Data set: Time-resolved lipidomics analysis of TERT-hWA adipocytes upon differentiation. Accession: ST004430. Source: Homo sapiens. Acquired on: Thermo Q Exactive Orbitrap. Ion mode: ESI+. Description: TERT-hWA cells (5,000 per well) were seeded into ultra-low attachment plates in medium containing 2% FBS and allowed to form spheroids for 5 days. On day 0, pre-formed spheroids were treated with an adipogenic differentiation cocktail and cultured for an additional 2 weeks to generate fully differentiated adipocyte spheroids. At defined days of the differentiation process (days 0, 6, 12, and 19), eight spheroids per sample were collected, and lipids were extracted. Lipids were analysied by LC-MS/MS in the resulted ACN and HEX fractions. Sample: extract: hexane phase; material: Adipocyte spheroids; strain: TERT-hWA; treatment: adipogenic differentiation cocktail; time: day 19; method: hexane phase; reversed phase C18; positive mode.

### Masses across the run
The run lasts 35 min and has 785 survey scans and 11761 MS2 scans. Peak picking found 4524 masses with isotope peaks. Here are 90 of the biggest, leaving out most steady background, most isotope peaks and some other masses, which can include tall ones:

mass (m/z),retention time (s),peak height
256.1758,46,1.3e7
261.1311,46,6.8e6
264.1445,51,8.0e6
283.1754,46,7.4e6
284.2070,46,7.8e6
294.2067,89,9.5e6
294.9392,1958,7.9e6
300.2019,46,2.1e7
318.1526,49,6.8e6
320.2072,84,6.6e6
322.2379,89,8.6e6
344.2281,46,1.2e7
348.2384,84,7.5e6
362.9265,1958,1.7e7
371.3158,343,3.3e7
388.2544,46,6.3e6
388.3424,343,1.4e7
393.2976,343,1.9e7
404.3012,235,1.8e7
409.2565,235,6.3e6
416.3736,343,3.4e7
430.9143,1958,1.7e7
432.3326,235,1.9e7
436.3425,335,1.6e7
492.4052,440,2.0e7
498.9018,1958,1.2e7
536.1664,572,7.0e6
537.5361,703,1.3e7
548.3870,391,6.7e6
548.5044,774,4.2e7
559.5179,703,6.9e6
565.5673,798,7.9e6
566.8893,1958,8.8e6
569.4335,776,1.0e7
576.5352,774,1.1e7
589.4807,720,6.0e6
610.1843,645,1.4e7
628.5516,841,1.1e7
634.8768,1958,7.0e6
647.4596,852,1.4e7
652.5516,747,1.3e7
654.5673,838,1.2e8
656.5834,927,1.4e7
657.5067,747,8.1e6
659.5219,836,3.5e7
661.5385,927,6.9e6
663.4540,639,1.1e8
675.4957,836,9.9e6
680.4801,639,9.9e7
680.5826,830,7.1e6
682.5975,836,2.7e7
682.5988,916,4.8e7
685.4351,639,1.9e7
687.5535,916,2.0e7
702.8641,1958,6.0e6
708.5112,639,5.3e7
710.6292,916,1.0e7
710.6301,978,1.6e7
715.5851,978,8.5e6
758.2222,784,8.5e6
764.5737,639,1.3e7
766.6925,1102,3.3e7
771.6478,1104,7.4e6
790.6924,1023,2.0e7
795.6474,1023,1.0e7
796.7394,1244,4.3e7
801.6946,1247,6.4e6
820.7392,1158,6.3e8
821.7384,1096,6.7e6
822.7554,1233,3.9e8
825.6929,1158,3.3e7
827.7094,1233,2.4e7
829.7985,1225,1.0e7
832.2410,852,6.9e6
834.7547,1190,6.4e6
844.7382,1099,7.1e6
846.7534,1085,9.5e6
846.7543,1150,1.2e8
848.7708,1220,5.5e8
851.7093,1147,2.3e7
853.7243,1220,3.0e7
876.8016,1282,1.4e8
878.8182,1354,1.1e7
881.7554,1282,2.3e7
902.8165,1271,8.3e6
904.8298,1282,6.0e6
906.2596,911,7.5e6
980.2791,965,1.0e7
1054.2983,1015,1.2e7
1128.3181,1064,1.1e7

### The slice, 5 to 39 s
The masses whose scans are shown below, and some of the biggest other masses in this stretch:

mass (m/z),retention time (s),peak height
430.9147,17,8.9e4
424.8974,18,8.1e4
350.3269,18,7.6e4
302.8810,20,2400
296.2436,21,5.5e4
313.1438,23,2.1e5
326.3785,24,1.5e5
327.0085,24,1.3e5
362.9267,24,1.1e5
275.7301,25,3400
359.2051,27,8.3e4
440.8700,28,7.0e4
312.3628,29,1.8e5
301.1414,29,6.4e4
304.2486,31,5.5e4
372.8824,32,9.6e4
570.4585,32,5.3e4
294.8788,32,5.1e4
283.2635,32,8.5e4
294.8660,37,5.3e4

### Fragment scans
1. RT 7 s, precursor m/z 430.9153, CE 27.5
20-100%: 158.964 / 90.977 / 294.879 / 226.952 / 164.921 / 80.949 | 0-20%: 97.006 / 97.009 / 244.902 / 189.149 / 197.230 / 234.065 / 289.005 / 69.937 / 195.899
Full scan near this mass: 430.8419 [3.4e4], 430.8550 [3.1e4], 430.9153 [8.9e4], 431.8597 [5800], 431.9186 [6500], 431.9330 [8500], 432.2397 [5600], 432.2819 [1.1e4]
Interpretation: Likely salt cluster ion. (p = 0.84)

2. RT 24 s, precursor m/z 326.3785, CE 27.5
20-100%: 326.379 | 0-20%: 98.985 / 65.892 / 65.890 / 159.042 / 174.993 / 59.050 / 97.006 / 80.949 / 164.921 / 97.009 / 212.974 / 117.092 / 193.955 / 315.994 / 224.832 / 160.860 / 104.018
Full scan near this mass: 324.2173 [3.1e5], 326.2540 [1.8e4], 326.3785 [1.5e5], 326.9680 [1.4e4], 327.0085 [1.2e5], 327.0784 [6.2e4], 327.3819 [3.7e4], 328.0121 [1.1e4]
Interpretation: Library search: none. No confident formula. Low-mass fragments fit 117.092 C6H13O2+, 59.050 C3H7O+.

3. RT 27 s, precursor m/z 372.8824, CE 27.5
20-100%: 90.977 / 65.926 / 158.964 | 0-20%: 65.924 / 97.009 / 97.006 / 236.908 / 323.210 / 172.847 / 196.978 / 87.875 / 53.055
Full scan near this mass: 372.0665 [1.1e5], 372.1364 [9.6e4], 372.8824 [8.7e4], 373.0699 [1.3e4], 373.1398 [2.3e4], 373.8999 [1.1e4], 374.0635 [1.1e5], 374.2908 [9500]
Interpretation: Likely inorganic or metal-containing ion. (p = 0.80)

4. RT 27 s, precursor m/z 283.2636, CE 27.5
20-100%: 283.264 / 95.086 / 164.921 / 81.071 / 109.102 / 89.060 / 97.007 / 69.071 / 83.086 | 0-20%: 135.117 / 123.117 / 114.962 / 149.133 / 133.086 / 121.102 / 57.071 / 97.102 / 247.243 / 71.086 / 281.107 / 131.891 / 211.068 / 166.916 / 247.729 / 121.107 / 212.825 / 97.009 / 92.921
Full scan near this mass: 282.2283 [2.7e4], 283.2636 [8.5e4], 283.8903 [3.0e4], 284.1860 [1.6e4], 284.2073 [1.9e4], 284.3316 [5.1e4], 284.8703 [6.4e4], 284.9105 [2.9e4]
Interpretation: C18H35O2+; most likely C18H34O2 as [M+H]+. No structure assigned. A better scan would help confirm this. (p = 0.85).
Assigned peaks: 57.071: C4H9+; 69.071: C5H9+; 71.086: C5H11+; 81.071: C6H9+; 83.086: C6H11+; 95.086: C7H11+ (C11H24O2 lost); 97.102: C7H13+ (C11H22O2 lost); 109.102: C8H13+ (C10H22O2 lost); 121.102: C9H13+; 123.117: C9H15+ (C9H20O2 lost); 135.117: C10H15+; 149.133: C11H17+; 247.243: C18H31+ (2 H2O lost); 283.264: C18H35O2+ precursor

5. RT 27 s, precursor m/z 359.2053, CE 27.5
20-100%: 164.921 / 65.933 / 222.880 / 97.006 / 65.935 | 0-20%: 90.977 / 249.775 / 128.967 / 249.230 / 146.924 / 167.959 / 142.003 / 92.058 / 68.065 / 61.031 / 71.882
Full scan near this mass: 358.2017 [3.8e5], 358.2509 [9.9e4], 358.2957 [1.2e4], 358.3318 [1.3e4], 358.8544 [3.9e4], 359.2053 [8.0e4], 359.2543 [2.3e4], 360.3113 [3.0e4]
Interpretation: Ion formula probably C21H28NO4+. What was isolated is the M+1 isotope of that ion.

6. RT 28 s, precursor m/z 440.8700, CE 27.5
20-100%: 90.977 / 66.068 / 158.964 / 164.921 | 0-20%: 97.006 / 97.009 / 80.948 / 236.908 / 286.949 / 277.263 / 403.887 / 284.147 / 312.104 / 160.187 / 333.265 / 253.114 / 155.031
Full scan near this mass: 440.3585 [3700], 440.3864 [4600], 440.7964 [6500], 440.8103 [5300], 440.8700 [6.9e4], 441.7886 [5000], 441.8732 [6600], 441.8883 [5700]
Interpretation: Likely inorganic or metal-containing ion. (p = 0.80)

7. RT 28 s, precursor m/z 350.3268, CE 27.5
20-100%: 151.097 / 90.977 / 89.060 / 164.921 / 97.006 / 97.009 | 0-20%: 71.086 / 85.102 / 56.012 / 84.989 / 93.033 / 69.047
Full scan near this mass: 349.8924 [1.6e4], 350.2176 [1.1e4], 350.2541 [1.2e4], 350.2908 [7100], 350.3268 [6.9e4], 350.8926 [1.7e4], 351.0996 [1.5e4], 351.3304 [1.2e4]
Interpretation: Tentatively 2-[2-(2-tridecoxyethoxy)ethoxy]ethanol, CCCCCCCCCCCCCOCCOCCOCCO or a related isomer (C19H40O4, [M+NH4]+).

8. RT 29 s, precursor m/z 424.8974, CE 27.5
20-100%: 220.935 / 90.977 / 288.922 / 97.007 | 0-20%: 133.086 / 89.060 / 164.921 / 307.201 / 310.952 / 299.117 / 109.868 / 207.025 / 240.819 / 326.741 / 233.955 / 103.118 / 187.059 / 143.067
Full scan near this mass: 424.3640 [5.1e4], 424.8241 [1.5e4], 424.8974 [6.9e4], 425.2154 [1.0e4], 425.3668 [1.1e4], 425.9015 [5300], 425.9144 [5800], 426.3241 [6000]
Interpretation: Likely inorganic or metal-containing ion. (p = 0.80)

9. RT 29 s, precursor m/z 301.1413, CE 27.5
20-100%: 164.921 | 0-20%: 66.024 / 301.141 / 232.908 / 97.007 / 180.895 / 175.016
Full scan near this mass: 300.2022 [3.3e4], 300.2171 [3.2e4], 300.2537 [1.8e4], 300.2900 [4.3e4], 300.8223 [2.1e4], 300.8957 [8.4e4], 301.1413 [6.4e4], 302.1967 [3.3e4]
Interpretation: Composition C16H22NaO4+; not identified further. Another ion of the same compound would help confirm this. Some main peaks are unassigned, so the spectrum may be mixed. The spectrum may be mixed.

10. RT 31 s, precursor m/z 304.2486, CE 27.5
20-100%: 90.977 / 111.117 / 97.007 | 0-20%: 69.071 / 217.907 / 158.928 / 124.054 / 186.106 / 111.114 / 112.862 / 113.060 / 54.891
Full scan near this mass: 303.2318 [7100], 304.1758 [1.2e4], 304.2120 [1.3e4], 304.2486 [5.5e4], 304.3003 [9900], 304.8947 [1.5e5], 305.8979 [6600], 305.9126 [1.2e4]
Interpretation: Composition C16H34NO4+; not identified further. A better scan would help confirm this. Some main peaks are unassigned, so the spectrum may be mixed.

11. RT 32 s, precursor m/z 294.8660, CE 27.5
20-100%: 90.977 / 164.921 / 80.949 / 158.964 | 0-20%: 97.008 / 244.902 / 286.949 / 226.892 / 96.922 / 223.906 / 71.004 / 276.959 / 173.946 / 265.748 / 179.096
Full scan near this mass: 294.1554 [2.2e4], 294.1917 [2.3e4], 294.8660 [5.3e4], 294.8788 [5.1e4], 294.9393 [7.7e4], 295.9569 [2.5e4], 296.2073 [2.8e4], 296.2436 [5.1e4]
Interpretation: Likely inorganic or metal-containing ion. (p = 0.80) The spectrum may be mixed.

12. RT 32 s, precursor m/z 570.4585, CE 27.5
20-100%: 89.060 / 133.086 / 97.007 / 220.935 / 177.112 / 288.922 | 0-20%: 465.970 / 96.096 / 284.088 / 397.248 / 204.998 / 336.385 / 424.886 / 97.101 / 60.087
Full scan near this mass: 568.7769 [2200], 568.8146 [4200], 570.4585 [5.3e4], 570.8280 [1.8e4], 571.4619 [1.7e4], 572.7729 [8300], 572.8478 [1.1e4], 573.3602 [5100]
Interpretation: Ion formula probably C29H64NO9+. (p = 0.51).
Candidates for C29H60O9 [M+NH4]+, with the chance of each: CCCCCCCCCCCCCOCCOCCOCCOCCOCCOCCOCCOCCO 0.11; not listed 0.89
Assigned peaks: 89.060: C4H9O2+; 97.101: C7H13+; 133.086: C6H13O3+; 177.112: C8H17O4+

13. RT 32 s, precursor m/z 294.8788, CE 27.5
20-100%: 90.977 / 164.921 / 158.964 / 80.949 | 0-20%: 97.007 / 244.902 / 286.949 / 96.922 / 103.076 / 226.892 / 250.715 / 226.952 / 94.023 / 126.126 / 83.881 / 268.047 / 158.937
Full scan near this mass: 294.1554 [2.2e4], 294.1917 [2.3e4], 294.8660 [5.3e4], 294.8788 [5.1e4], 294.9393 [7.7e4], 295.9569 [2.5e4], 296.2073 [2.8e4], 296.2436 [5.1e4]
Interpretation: Likely inorganic or metal-containing ion. (p = 0.80) The spectrum may be mixed.

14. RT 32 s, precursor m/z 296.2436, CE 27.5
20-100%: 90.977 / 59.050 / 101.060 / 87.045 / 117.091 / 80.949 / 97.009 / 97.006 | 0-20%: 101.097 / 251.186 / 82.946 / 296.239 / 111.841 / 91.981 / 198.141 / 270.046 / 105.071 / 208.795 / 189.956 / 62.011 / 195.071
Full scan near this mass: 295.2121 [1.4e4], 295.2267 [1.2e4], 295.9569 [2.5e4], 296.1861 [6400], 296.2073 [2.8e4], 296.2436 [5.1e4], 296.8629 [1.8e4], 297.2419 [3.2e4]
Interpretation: Ion formula probably C14H34NO5+. The call may need more than this one scan. (p = 0.80) The spectrum may be mixed.
Candidates for C14H30O5 [M+NH4]+, with the chance of each: 1-[2-[2-[2-(2-ethoxyethoxy)ethoxy]ethoxy]ethoxy]butane, CCCCOCCOCCOCCOCCOCC 0.35; not listed 0.65
Assigned peaks: 59.050: C3H7O+; 87.045: C4H7O2+; 101.060: C5H9O2+; 101.097: C6H13O+; 105.071: C8H9+; 117.091: C6H13O2+; 251.186: C12H27O5+ (C2H7N lost)

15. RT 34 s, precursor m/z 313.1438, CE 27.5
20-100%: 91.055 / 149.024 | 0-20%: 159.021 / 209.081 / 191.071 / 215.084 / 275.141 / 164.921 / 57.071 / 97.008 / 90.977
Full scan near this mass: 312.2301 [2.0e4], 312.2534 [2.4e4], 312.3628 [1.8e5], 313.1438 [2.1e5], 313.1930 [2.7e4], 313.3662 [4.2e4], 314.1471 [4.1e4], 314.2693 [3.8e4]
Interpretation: Likely Benzyl butyl phthalate, CCCCOC(=O)c1ccccc1C(=O)OCc1ccccc1 or a close isomer (C19H20O4, [M+H]+). (p = 0.83). Class: Benzene and substituted derivatives.
Assigned peaks: 91.055: C7H7+; 149.024: C8H5O3+ (C11H16O lost); 191.071: C11H11O3+ (C8H10O lost); 209.081: C11H13O4+ (C8H8 lost)

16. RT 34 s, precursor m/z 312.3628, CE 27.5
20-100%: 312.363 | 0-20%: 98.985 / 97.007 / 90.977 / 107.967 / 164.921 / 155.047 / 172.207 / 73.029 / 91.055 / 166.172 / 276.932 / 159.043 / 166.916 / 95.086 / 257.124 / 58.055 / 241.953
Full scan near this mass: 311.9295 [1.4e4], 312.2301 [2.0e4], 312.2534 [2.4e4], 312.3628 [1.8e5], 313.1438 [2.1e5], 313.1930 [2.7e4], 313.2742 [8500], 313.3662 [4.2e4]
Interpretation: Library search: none. No confident formula. Low-mass fragments fit 172.207 C11H26N+, 95.086 C7H11+, 91.055 C7H7+, 73.029 C3H5O2+.

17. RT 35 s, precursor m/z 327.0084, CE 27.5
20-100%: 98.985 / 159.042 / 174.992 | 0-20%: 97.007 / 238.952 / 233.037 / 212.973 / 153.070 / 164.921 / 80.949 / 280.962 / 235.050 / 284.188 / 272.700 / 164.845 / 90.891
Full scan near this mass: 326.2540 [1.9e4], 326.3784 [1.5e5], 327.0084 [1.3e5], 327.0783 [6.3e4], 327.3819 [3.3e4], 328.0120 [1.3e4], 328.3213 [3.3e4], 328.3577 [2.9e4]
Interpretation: Ion formula probably C9H19Cl3O4P+. The spectrum may be mixed.

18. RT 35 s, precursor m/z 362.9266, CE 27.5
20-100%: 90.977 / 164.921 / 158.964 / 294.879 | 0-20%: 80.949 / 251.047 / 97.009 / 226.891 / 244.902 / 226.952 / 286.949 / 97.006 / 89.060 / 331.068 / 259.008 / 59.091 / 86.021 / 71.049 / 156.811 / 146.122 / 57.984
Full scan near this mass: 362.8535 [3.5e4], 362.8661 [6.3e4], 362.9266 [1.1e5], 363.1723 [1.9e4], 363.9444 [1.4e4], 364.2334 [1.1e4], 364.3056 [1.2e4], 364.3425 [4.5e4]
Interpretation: Likely salt cluster ion. (p = 0.80) The spectrum may be mixed.

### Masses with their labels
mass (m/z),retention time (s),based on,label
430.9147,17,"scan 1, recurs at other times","probably a salt cluster ion (perhaps background, or a peak's tail)"
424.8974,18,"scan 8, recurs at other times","probably an inorganic or metal-containing ion (perhaps background, or a peak's tail)"
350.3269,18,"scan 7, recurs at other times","tentatively 2-[2-(2-tridecoxyethoxy)ethoxy]ethanol or an isomer, C19H40O4 [M+NH4]+, usually a lab contaminant (perhaps background, or a peak's tail)"
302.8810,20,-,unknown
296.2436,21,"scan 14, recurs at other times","tentatively C14H34NO5+ (the spectrum may be mixed) (perhaps background, or a peak's tail)"
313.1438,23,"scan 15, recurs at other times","likely Benzyl butyl phthalate or an isomer, C19H20O4 [M+H]+, usually a lab contaminant (perhaps background, or a peak's tail)"
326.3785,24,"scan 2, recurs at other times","unknown (perhaps background, or a peak's tail)"
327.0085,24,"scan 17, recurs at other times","tentatively C9H19Cl3O4P+ (the spectrum may be mixed) (perhaps background, or a peak's tail)"
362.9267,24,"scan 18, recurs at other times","probably a salt cluster ion (perhaps background, or a peak's tail)"
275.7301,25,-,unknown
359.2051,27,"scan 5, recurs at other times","perhaps an isotope peak of C21H28NO4+ (perhaps background, or a peak's tail)"
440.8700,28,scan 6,probably an inorganic or metal-containing ion
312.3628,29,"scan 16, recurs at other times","unknown (perhaps background, or a peak's tail)"
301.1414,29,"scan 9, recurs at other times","probably C16H22NaO4+ (the spectrum may be mixed) (perhaps background, or a peak's tail)"
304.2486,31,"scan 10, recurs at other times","probably C16H34NO4+ (the spectrum may be mixed) (perhaps background, or a peak's tail)"
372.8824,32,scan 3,probably an inorganic or metal-containing ion
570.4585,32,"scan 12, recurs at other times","tentatively C29H64NO9+ (perhaps background, or a peak's tail)"
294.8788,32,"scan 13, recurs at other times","probably an inorganic or metal-containing ion (perhaps background, or a peak's tail)"
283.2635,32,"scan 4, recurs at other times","probably C18H34O2 [M+H]+ (perhaps background, or a peak's tail)"
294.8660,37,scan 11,probably an inorganic or metal-containing ion